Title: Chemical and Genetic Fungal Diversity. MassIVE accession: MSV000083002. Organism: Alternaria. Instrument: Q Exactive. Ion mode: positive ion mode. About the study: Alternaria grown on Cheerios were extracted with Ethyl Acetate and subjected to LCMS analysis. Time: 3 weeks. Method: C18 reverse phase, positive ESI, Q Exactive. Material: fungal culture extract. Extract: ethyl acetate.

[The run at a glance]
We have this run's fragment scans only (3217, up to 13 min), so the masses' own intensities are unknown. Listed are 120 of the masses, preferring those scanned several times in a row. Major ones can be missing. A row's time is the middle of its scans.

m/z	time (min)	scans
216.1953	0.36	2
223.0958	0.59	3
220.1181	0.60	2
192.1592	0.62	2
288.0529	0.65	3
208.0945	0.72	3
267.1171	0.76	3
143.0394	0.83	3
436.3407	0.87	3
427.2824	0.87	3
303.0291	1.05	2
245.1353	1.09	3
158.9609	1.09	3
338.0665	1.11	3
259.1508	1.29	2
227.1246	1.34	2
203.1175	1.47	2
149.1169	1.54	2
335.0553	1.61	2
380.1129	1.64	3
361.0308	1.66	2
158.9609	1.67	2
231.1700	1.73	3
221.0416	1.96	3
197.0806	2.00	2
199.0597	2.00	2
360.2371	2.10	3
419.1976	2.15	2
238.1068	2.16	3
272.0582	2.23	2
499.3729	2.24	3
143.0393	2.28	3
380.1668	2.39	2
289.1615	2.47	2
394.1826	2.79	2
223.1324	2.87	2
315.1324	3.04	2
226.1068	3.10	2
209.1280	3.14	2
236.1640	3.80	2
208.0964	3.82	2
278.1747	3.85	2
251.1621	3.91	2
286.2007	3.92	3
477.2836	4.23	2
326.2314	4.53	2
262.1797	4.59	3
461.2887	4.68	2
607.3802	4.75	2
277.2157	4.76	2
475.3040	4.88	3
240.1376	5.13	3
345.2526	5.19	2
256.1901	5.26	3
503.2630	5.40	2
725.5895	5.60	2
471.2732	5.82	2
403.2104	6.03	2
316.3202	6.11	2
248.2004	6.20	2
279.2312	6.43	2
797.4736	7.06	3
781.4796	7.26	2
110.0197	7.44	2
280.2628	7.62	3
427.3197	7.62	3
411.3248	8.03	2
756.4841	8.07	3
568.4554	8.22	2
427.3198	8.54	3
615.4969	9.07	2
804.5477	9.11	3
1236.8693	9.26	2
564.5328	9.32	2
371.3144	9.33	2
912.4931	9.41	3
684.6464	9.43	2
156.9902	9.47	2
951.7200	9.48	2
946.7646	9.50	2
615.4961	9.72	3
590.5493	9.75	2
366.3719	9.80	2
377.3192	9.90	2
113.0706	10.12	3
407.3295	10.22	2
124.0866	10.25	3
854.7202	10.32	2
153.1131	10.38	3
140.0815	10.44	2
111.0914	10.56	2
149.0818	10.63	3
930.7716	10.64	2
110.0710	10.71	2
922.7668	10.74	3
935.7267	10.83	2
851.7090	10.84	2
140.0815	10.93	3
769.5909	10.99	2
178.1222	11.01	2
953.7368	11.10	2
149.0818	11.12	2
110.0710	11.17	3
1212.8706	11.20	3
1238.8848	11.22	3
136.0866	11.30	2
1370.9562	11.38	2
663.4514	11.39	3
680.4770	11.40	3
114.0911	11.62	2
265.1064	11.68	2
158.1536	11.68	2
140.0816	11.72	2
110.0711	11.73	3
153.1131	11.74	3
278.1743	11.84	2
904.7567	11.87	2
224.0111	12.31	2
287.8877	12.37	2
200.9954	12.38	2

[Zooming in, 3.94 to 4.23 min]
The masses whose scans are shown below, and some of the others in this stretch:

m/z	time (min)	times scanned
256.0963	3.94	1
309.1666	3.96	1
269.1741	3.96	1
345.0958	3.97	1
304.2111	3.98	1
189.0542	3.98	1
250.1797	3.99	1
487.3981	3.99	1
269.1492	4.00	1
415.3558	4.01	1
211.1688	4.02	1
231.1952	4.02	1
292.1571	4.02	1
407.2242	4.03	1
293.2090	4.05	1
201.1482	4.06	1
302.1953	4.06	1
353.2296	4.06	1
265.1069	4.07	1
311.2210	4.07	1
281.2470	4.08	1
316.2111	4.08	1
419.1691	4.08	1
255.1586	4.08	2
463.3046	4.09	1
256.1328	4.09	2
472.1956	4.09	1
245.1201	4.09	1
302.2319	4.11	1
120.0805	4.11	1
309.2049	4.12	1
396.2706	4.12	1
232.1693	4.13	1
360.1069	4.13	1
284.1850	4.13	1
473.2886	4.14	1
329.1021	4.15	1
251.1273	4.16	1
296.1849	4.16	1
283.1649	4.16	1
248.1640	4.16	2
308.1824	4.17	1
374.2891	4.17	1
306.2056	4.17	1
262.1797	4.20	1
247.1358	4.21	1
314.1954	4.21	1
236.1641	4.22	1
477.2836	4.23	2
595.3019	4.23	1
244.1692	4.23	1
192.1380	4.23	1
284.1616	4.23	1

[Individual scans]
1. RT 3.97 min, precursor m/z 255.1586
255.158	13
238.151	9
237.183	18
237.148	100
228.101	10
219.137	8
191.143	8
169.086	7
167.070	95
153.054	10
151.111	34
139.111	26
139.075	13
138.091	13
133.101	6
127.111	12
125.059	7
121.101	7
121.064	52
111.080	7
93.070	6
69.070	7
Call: Composition C14H23O4+; not identified further. Estimated probability 0.99.
Fragment ions:
  69.070 C5H9+ (C9H14O4 lost)
  93.070 C7H9+ (C7H14O4 lost)
  111.080 C7H11O+ (C7H12O3 lost)
  121.064 C8H9O+ (C6H14O3 lost)
  125.059 C7H9O2+ (C7H14O2 lost)
  127.111 C8H15O+ (C6H8O3 lost)
  133.101 C10H13+ (C4H10O4 lost)
  139.075 C8H11O2+ (C6H12O2 lost)
  139.111 C9H15O+ (C5H8O3 lost)
  151.111 C10H15O+ (C4H8O3 lost)
  153.054 C8H9O3+ (C6H14O lost)
  167.070 C9H11O3+ (C5H12O lost)
  169.086 C9H13O3+ (C5H10O lost)
  191.143 C13H19O+ (CH2O2 + H2O lost)
  219.137 C14H19O2+ (2 H2O lost)
  237.148 C14H21O3+ (H2O lost)
  255.158 C14H23O4+ precursor

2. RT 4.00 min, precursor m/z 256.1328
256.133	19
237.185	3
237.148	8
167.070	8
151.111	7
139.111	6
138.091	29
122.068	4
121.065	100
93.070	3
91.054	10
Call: Tentatively N-[2-(4-hydroxyphenyl)ethyl]-2-phenylacetamide, O=C(Cc1ccccc1)NCCc1ccc(O)cc1 (C16H17NO2, [M+H]+). Estimated probability 0.63.
Ranked candidates for C16H17NO2 [M+H]+:
  N-[2-(4-hydroxyphenyl)ethyl]-2-phenylacetamide, O=C(Cc1ccccc1)NCCc1ccc(O)cc1: 0.63
  not listed: 0.37
Fragment ions:
  91.054 C7H7+ (C9H11NO2 lost)
  121.065 C8H9O+ (C8H9NO lost)
  138.091 C8H12NO+ (C8H6O lost)
  151.111 C10H15O+ (C6H3NO lost)
  256.133 C16H18NO2+ precursor

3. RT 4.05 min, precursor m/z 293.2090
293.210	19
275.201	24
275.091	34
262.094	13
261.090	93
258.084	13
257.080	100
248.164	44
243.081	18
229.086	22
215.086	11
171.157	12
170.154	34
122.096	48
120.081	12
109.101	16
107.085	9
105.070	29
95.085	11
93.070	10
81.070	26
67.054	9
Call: Fragments with one fitting formula: 170.154 C10H20NO+, 109.101 C8H13+, 107.085 C8H11+, 105.070 C8H9+, 95.085 C7H11+, 93.070 C7H9+, 81.070 C6H9+, 67.054 C5H7+. Formula: undetermined. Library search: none.

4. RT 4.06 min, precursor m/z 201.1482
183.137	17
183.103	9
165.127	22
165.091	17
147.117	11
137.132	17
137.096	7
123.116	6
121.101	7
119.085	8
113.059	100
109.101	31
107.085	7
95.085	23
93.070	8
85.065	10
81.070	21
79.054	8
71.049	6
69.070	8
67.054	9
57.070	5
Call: Composition C11H21O3+; not identified further. Estimated probability 1.00.
Fragment ions:
  57.070 C4H9+ (C7H12O3 lost)
  67.054 C5H7+ (C6H14O3 lost)
  69.070 C5H9+ (C6H12O3 lost)
  71.049 C4H7O+ (C7H14O2 lost)
  79.054 C6H7+
  81.070 C6H9+ (C5H12O3 lost)
  85.065 C5H9O+ (C6H12O2 lost)
  93.070 C7H9+
  95.085 C7H11+ (C4H10O3 lost)
  107.085 C8H11+
  109.101 C8H13+ (C3H8O3 lost)
  113.059 C6H9O2+ (C5H12O lost)
  119.085 C9H11+
  123.116 C9H15+ (C2H6O3 lost)
  137.096 C9H13O+
  137.132 C10H17+ (CH2O2 + H2O lost)
  147.117 C11H15+ (3 H2O lost)
  165.127 C11H17O+ (2 H2O lost)
  183.137 C11H19O2+ (H2O lost)

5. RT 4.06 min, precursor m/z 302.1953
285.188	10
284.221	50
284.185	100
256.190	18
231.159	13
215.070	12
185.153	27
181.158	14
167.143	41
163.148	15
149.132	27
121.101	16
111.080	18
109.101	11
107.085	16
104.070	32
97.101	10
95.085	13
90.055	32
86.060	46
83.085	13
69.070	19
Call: Ion C15H28NO5+, likely [M+H]+ of C15H27NO5; structure open. Estimated probability 0.98.
Fragment ions:
  69.070 C5H9+
  83.085 C6H11+
  86.060 C4H8NO+
  90.055 C3H8NO2+
  95.085 C7H11+
  97.101 C7H13+
  104.070 C4H10NO2+ (C11H18O3 lost)
  107.085 C8H11+ (C7H17NO5 lost)
  109.101 C8H13+ (C7H15NO5 lost)
  111.080 C7H11O+ (C8H17NO4 lost)
  149.132 C11H17+ (C4H11NO5 lost)
  163.148 C12H19+ (C3H9NO5 lost)
  167.143 C11H19O+ (C4H9NO4 lost)
  181.158 C12H21O+ (C3H7NO4 lost)
  185.153 C11H21O2+ (C4H7NO3 lost)
  231.159 C12H23O4+ (C3H5NO lost)
  256.190 C14H26NO3+ (CH2O2 lost)
  284.185 C15H26NO4+ (H2O lost)

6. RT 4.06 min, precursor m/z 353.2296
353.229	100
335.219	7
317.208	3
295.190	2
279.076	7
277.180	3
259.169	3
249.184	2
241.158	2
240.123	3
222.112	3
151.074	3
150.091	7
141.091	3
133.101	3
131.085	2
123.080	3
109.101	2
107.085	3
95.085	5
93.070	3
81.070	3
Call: Mass differences fit H2O to 335.219, 2 H2O to 317.208. Fragments with one fitting formula: 150.091 C9H12NO+, 141.091 C8H13O2+, 133.101 C10H13+, 131.085 C10H11+, 123.080 C8H11O+, 109.101 C8H13+, 107.085 C8H11+, 95.085 C7H11+, 93.070 C7H9+, 81.070 C6H9+. Formula: undetermined. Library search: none.

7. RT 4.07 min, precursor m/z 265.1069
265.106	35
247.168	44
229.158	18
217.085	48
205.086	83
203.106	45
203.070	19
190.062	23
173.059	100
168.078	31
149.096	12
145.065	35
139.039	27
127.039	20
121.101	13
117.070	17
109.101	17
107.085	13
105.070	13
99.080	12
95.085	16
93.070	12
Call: Ion C14H17O5+, likely [M+H]+ of C14H16O5; structure open. Estimated probability 0.83.
Fragment ions:
  93.070 C7H9+ (C7H8O5 lost)
  95.085 C7H11+ (C7H6O5 lost)
  99.080 C6H11O+ (C8H6O4 lost)
  105.070 C8H9+ (C6H8O5 lost)
  107.085 C8H11+ (C6H6O5 lost)
  109.101 C8H13+ (C6H4O5 lost)
  117.070 C9H9+ (C5H8O5 lost)
  127.039 C6H7O3+ (C8H10O2 lost)
  139.039 C7H7O3+ (C7H10O2 lost)
  145.065 C10H9O+ (C4H8O4 lost)
  149.096 C10H13O+ (C4H4O4 lost)
  168.078 C9H12O3+•
  173.059 C11H9O2+ (C3H8O3 lost)
  190.062 C11H10O3+•
  203.070 C12H11O3+ (C2H6O2 lost)
  203.106 C13H15O2+ (CH2O3 lost)
  205.086 C12H13O3+ (C2H4O2 lost)
  217.085 C13H13O3+ (CH4O2 lost)
  265.106 C14H17O5+ precursor

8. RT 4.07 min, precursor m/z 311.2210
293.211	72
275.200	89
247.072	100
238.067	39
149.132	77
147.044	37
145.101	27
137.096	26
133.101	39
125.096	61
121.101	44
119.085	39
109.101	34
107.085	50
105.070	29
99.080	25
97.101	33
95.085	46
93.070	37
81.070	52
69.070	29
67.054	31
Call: Composition C18H31O4+; not identified further. Estimated probability 1.00.
Fragment ions:
  67.054 C5H7+
  69.070 C5H9+
  81.070 C6H9+
  93.070 C7H9+
  95.085 C7H11+
  97.101 C7H13+
  99.080 C6H11O+
  105.070 C8H9+
  107.085 C8H11+
  109.101 C8H13+
  119.085 C9H11+ (C9H20O4 lost)
  125.096 C8H13O+ (C10H18O3 lost)
  133.101 C10H13+ (C8H18O4 lost)
  137.096 C9H13O+ (C9H18O3 lost)
  145.101 C11H13+
  147.044 C9H7O2+
  149.132 C11H17+ (C7H14O4 lost)
  275.200 C18H27O2+ (2 H2O lost)
  293.211 C18H29O3+ (H2O lost)

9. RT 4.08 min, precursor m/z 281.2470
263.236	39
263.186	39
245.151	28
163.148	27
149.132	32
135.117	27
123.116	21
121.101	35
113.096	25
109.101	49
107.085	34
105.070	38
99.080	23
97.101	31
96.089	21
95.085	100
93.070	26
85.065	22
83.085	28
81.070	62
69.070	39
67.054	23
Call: Ion C18H33O2+, likely [M+H]+ of C18H32O2; structure open. Estimated probability 0.80.
Fragment ions:
  67.054 C5H7+
  69.070 C5H9+
  81.070 C6H9+
  83.085 C6H11+ (C12H22O2 lost)
  85.065 C5H9O+ (C13H24O lost)
  93.070 C7H9+ (C11H24O2 lost)
  95.085 C7H11+ (C11H22O2 lost)
  97.101 C7H13+ (C11H20O2 lost)
  99.080 C6H11O+ (C12H22O lost)
  105.070 C8H9+
  107.085 C8H11+ (C10H22O2 lost)
  109.101 C8H13+ (C10H20O2 lost)
  113.096 C7H13O+ (C11H20O lost)
  123.116 C9H15+ (C9H18O2 lost)
  135.117 C10H15+ (C8H18O2 lost)
  149.132 C11H17+ (C7H16O2 lost)
  163.148 C12H19+ (C6H14O2 lost)
  263.236 C18H31O+ (H2O lost)

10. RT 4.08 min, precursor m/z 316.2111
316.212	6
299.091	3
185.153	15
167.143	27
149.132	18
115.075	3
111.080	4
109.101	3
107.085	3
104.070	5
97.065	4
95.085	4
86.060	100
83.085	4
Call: Ion C16H30NO5+, likely [M+H]+ of C16H29NO5; structure open. Estimated probability 0.99. Likely class: Carboxylic acids and derivatives.
Ranked candidates for C16H29NO5 [M+H]+:
  O=C(O)CCCCCCCCCCC(=O)NCCCC(=O)O (in silico): 0.11
  not listed: 0.89
Fragment ions:
  83.085 C6H11+
  86.060 C4H8NO+
  97.065 C6H9O+
  104.070 C4H10NO2+
  149.132 C11H17+ (C5H13NO5 lost)
  167.143 C11H19O+ (C5H11NO4 lost)
  185.153 C11H21O2+ (C5H9NO3 lost)
  316.212 C16H30NO5+ precursor

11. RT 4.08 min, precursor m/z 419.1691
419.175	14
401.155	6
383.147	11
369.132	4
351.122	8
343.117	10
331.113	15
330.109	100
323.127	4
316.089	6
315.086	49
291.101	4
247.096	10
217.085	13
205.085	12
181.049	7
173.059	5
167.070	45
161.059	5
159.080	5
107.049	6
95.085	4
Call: Tentatively syringaresinol, COc1cc(C2OCC3C(c4cc(OC)c(O)c(OC)c4)OCC23)cc(OC)c1O (C22H26O8, [M+H]+). Estimated probability 0.66.
Ranked candidates for C22H26O8 [M+H]+:
  syringaresinol, COc1cc(C2OCC3C(c4cc(OC)c(O)c(OC)c4)OCC23)cc(OC)c1O: 0.66
  not listed: 0.34
Fragment ions:
  107.049 C7H7O+
  159.080 C11H11O+
  161.059 C10H9O2+
  167.070 C9H11O3+
  173.059 C11H9O2+
  181.049 C9H9O4+
  205.085 C12H13O3+
  217.085 C13H13O3+
  247.096 C14H15O4+ (C8H12O4 lost)
  315.086 C17H15O6+ (C5H12O2 lost)
  323.127 C20H19O4+
  330.109 C18H18O6+•
  343.117 C19H19O6+ (C3H8O2 lost)
  351.122 C21H19O5+

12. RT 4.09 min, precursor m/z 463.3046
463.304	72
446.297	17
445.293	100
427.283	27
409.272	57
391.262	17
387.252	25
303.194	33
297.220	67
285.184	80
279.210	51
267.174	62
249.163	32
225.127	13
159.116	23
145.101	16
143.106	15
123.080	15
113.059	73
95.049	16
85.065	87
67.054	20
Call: Composition C27H43O6+; not identified further. Estimated probability 1.00. Likely class: Steroids and steroid derivatives.
Fragment ions:
  67.054 C5H7+
  85.065 C5H9O+
  95.049 C6H7O+
  113.059 C6H9O2+
  123.080 C8H11O+
  143.106 C8H15O2+
  145.101 C11H13+
  159.116 C12H15+
  225.127 C16H17O+
  249.163 C19H21+
  285.184 C19H25O2+ (C8H18O4 lost)
  297.220 C21H29O+ (C6H14O5 lost)
  303.194 C19H27O3+ (C8H16O3 lost)
  387.252 C24H35O4+ (C3H8O2 lost)
  391.262 C27H35O2+
  409.272 C27H37O3+ (3 H2O lost)
  427.283 C27H39O4+ (2 H2O lost)
  445.293 C27H41O5+ (H2O lost)
  463.304 C27H43O6+ precursor

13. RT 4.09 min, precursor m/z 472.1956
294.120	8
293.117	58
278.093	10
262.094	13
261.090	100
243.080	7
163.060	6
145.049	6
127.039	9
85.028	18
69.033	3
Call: Ion C25H30NO8+, likely [M+NH4]+ of C25H26O8; structure open. Estimated probability 0.98. Likely class: Benzene and substituted derivatives.
Ranked candidates for C25H26O8 [M+NH4]+:
  Methyl-terfestatin A, COc1c(OC2OC(CO)C(O)C(O)C2O)c(-c2ccccc2)cc(O)c1-c1ccccc1: 0.10
  COc1c(-c2ccccc2)cc(OC2OC(CO)C(O)C(O)C2O)c(-c2ccccc2)c1O (in silico): 0.03
  not listed: 0.87
Fragment ions:
  85.028 C4H5O2+
  127.039 C6H7O3+
  145.049 C6H9O4+
  163.060 C6H11O5+
  243.080 C18H11O+
  261.090 C18H13O2+
  293.117 C19H17O3+ (C6H13NO5 lost)

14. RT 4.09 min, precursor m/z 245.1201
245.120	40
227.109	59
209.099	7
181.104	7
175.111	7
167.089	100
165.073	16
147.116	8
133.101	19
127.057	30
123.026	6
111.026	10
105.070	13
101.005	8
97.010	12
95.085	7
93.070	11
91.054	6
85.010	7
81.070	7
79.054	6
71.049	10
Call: Composition C12H21O3S+; not identified further. Estimated probability 0.99.
Fragment ions:
  71.049 C4H7O+ (C8H14O2S lost)
  79.054 C6H7+ (C6H14O3S lost)
  81.070 C6H9+ (C6H12O3S lost)
  85.010 C4H5S+ (C8H16O3 lost)
  91.054 C7H7+
  93.070 C7H9+ (C5H12O3S lost)
  95.085 C7H11+ (C5H10O3S lost)
  97.010 C5H5S+ (C7H16O3 lost)
  101.005 C4H5OS+ (C8H16O2 lost)
  105.070 C8H9+
  111.026 C6H7S+ (C6H14O3 lost)
  123.026 C7H7S+
  127.057 C7H11S+ (C5H10O3 lost)
  133.101 C10H13+
  147.116 C11H15+
  165.073 C10H13S+
  167.089 C10H15S+ (C2H6O3 lost)
  175.111 C12H15O+
  181.104 C11H17S+ (CH2O2 + H2O lost)
  209.099 C12H17OS+ (2 H2O lost)
  227.109 C12H19O2S+ (H2O lost)
  245.120 C12H21O3S+ precursor

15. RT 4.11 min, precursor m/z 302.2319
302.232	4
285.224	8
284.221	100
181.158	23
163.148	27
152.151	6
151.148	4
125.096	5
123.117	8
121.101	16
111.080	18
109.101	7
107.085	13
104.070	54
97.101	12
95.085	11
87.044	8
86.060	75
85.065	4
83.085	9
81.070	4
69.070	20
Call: Ion C16H32NO4+, likely [M+H]+ of C16H31NO4; structure open. Estimated probability 0.98. Likely class: Carboxylic acids and derivatives.
Fragment ions:
  69.070 C5H9+
  83.085 C6H11+
  85.065 C5H9O+
  86.060 C4H8NO+
  87.044 C4H7O2+
  95.085 C7H11+
  97.101 C7H13+
  104.070 C4H10NO2+ (C12H22O2 lost)
  107.085 C8H11+
  109.101 C8H13+ (C8H19NO4 lost)
  111.080 C7H11O+ (C9H21NO3 lost)
  123.117 C9H15+ (C7H17NO4 lost)
  125.096 C8H13O+ (C8H19NO3 lost)
  163.148 C12H19+
  181.158 C12H21O+ (C4H11NO3 lost)
  284.221 C16H30NO3+ (H2O lost)
  302.232 C16H32NO4+ precursor

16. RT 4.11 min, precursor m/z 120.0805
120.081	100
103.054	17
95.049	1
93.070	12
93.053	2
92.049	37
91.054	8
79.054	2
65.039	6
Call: Composition C8H10N+; not identified further. Estimated probability 1.00.
Fragment ions:
  65.039 C5H5+ (C3H5N lost)
  79.054 C6H7+ (C2H3N lost)
  91.054 C7H7+ (CH3N lost)
  92.049 C6H6N+ (C2H4 lost)
  93.070 C7H9+ (HCN lost)
  103.054 C8H7+ (NH3 lost)
  120.081 C8H10N+ precursor

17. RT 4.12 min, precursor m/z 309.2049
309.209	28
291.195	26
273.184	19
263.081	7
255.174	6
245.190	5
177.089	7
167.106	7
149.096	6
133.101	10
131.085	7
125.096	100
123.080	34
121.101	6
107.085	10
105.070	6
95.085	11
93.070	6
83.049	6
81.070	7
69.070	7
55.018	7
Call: Composition C18H29O4+; not identified further. Estimated probability 1.00.
Fragment ions:
  55.018 C3H3O+
  69.070 C5H9+
  81.070 C6H9+
  83.049 C5H7O+
  93.070 C7H9+
  95.085 C7H11+
  105.070 C8H9+
  107.085 C8H11+
  123.080 C8H11O+ (C10H18O3 lost)
  125.096 C8H13O+ (C10H16O3 lost)
  131.085 C10H11+ (C8H18O4 lost)
  133.101 C10H13+ (C8H16O4 lost)
  149.096 C10H13O+ (C8H16O3 lost)
  167.106 C10H15O2+ (C8H14O2 lost)
  245.190 C17H25O+ (CH2O2 + H2O lost)
  255.174 C18H23O+ (3 H2O lost)
  273.184 C18H25O2+ (2 H2O lost)
  291.195 C18H27O3+ (H2O lost)

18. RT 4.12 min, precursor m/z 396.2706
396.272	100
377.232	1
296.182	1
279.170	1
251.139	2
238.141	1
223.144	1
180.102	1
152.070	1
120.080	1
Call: Ion C20H39NNaO5+, likely [M+Na]+ of C20H39NO5; structure open. This ion alone may not settle the call. Estimated probability 0.88.
Fragment ions:
  120.080 C8H10N+
  152.070 C8H10NO2+
  180.102 C10H14NO2+
  238.141 C11H21NNaO3+ (C9H18O2 lost)
  296.182 C14H27NNaO4+ (C6H12O lost)
  396.272 C20H39NNaO5+ precursor

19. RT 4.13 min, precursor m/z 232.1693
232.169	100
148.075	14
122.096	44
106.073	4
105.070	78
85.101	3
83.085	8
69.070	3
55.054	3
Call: Ion C15H22NO+, likely [M+H]+ of C15H21NO; structure open. Estimated probability 0.84.
Ranked candidates:
  CCCCC(O)CC(=O)NCCc1ccccc1 as [M+H-H2O]+ (in silico): 0.11
  CCCCC=CC(=O)NCCc1ccccc1 as [M+H]+ (in silico): 0.10
  not listed: 0.79
Fragment ions:
  55.054 C4H7+ (C11H15NO lost)
  83.085 C6H11+ (C9H11NO lost)
  105.070 C8H9+ (C7H13NO lost)
  122.096 C8H12N+ (C7H10O lost)
  148.075 C9H10NO+ (C6H12 lost)
  232.169 C15H22NO+ precursor

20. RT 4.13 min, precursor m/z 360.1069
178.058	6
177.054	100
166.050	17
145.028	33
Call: Composition C18H18NO7+; not identified further. Estimated probability 0.97. Likely class: Cinnamic acids and derivatives.
Fragment ions:
  145.028 C9H5O2+
  166.050 C8H8NO3+ (C10H10O4 lost)
  177.054 C10H9O3+ (C8H9NO4 lost)

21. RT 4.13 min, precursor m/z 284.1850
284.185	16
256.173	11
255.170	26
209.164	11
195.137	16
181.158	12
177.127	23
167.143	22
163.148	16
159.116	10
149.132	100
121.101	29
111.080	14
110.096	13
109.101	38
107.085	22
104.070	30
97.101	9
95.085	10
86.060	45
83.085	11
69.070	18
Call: Elutes with scan 5, and together they fit one molecule, C15H27NO5, as [M+H]+ there and [M+H-H2O]+ here. The ion is then C15H26NO4+.
Fragment ions:
  69.070 C5H9+
  83.085 C6H11+
  86.060 C4H8NO+ (C11H18O3 lost)
  95.085 C7H11+ (C8H15NO4 lost)
  97.101 C7H13+ (C8H13NO4 lost)
  104.070 C4H10NO2+ (C11H16O2 lost)
  107.085 C8H11+ (C7H15NO4 lost)
  109.101 C8H13+ (C7H13NO4 lost)
  110.096 C7H12N+ (C8H14O4 lost)
  111.080 C7H11O+ (C8H15NO3 lost)
  149.132 C11H17+ (C4H9NO4 lost)
  159.116 C12H15+
  163.148 C12H19+ (C3H7NO4 lost)
  167.143 C11H19O+ (C4H7NO3 lost)
  177.127 C12H17O+ (C3H9NO3 lost)
  181.158 C12H21O+ (C3H5NO3 lost)
  195.137 C12H19O2+ (C3H7NO2 lost)
  284.185 C15H26NO4+ precursor

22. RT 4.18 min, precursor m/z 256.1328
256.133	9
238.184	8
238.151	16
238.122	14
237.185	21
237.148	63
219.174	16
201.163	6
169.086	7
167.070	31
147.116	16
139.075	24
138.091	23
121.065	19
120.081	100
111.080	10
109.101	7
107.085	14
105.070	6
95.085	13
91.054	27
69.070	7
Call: Ion C16H18NO2+, likely [M+H]+ of C16H17NO2; structure open. Estimated probability 0.92. Likely class: Benzene and substituted derivatives.
Fragment ions:
  69.070 C5H9+ (C11H9NO2 lost)
  91.054 C7H7+ (C9H11NO2 lost)
  95.085 C7H11+ (C9H7NO2 lost)
  105.070 C8H9+ (C8H9NO2 lost)
  107.085 C8H11+ (C8H7NO2 lost)
  109.101 C8H13+ (C8H5NO2 lost)
  111.080 C7H11O+ (C9H7NO lost)
  120.081 C8H10N+ (C8H8O2 lost)
  121.065 C8H9O+ (C8H9NO lost)
  138.091 C8H12NO+ (C8H6O lost)
  139.075 C8H11O2+ (C8H7N lost)
  147.116 C11H15+ (C5H3NO2 lost)
  238.122 C16H16NO+ (H2O lost)
  256.133 C16H18NO2+ precursor

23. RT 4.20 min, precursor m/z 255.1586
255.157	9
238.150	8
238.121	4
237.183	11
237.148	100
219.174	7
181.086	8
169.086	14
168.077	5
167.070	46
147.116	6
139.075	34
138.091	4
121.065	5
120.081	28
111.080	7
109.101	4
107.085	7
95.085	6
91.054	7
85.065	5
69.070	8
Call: Formula only (level 4): C14H22O4, [M+H]+.
Fragment ions:
  69.070 C5H9+ (C9H14O4 lost)
  85.065 C5H9O+ (C9H14O3 lost)
  91.054 C7H7+ (C7H16O4 lost)
  95.085 C7H11+ (C7H12O4 lost)
  107.085 C8H11+ (C6H12O4 lost)
  111.080 C7H11O+ (C7H12O3 lost)
  121.065 C8H9O+ (C6H14O3 lost)
  139.075 C8H11O2+ (C6H12O2 lost)
  147.116 C11H15+ (C3H8O4 lost)
  167.070 C9H11O3+ (C5H12O lost)
  169.086 C9H13O3+ (C5H10O lost)
  181.086 C10H13O3+ (C4H10O lost)
  237.148 C14H21O3+ (H2O lost)
  255.157 C14H23O4+ precursor

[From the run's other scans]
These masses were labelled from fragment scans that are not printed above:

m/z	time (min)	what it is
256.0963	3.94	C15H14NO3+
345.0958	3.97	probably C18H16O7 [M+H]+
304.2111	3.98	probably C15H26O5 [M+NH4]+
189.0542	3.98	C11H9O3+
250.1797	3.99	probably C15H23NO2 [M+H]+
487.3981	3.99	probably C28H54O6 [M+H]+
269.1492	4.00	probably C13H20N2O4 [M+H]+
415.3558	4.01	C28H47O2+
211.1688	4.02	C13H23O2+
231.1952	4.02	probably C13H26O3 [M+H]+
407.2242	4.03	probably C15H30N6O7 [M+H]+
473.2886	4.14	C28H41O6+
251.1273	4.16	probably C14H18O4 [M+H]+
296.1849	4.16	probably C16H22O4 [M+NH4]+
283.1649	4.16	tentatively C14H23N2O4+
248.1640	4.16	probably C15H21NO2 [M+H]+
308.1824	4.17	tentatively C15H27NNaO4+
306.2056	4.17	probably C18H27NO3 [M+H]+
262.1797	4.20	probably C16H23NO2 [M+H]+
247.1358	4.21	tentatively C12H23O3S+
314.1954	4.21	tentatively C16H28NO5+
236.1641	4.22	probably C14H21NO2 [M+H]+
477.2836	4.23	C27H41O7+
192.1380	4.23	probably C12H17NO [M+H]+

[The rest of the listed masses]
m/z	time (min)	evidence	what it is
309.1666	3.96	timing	probably [M+Na]+ of the molecule that gives 304.2111 (C15H26O5)
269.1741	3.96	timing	probably [M+H-H2O]+ of the molecule that gives 304.2111 (C15H26O5)
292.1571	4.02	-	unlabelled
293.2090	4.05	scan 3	unlabelled
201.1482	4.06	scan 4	C11H21O3+
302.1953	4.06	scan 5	probably C15H27NO5 [M+H]+
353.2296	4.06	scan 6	unlabelled
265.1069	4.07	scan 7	probably C14H16O5 [M+H]+
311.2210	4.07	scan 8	C18H31O4+
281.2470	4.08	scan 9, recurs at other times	probably C18H32O2 [M+H]+ (perhaps background, or a peak's tail)
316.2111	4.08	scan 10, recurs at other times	probably C16H29NO5 [M+H]+ (perhaps background, or a peak's tail)
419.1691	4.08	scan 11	tentatively syringaresinol, C22H26O8 [M+H]+
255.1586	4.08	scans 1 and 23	probably C14H22O4 [M+H]+
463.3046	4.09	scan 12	C27H43O6+
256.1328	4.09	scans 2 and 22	tentatively N-[2-(4-hydroxyphenyl)ethyl]-2-phenylacetamide, C16H17NO2 [M+H]+
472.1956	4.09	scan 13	probably C25H26O8 [M+NH4]+
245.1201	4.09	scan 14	C12H21O3S+
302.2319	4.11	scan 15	probably C16H31NO4 [M+H]+
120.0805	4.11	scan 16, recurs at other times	C8H10N+ (perhaps background, or a peak's tail)
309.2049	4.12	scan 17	C18H29O4+
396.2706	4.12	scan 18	probably C20H39NO5 [M+Na]+
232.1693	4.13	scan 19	probably C15H21NO [M+H]+
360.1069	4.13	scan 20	C18H18NO7+
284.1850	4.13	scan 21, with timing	probably [M+H-H2O]+ of the molecule that gives 302.1953 (C15H27NO5)
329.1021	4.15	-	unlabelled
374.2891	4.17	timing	probably [M+H]+ of the molecule that gives 396.2706 (C20H39NO5)
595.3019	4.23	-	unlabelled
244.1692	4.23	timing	probably [M+H-H2O]+ of the molecule that gives 262.1797 (C16H23NO2)
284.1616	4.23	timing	probably [M+Na]+ of the molecule that gives 262.1797 (C16H23NO2)

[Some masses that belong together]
- At 3.98 min, 3 masses probably come from one molecule, C15H26O5: 304.2111 [M+NH4]+, 309.1666 [M+Na]+ and 269.1741 [M+H-H2O]+.
- At 4.06 min, 2 masses probably come from one molecule, C15H27NO5: 302.1953 [M+H]+ and 284.1850 [M+H-H2O]+.
- At 4.12 min, 2 masses probably come from one molecule, C20H39NO5: 396.2706 [M+Na]+ and 374.2891 [M+H]+.
- At 4.20 min, 3 masses probably come from one molecule, C16H23NO2: 262.1797 [M+H]+, 284.1616 [M+Na]+ and 244.1692 [M+H-H2O]+.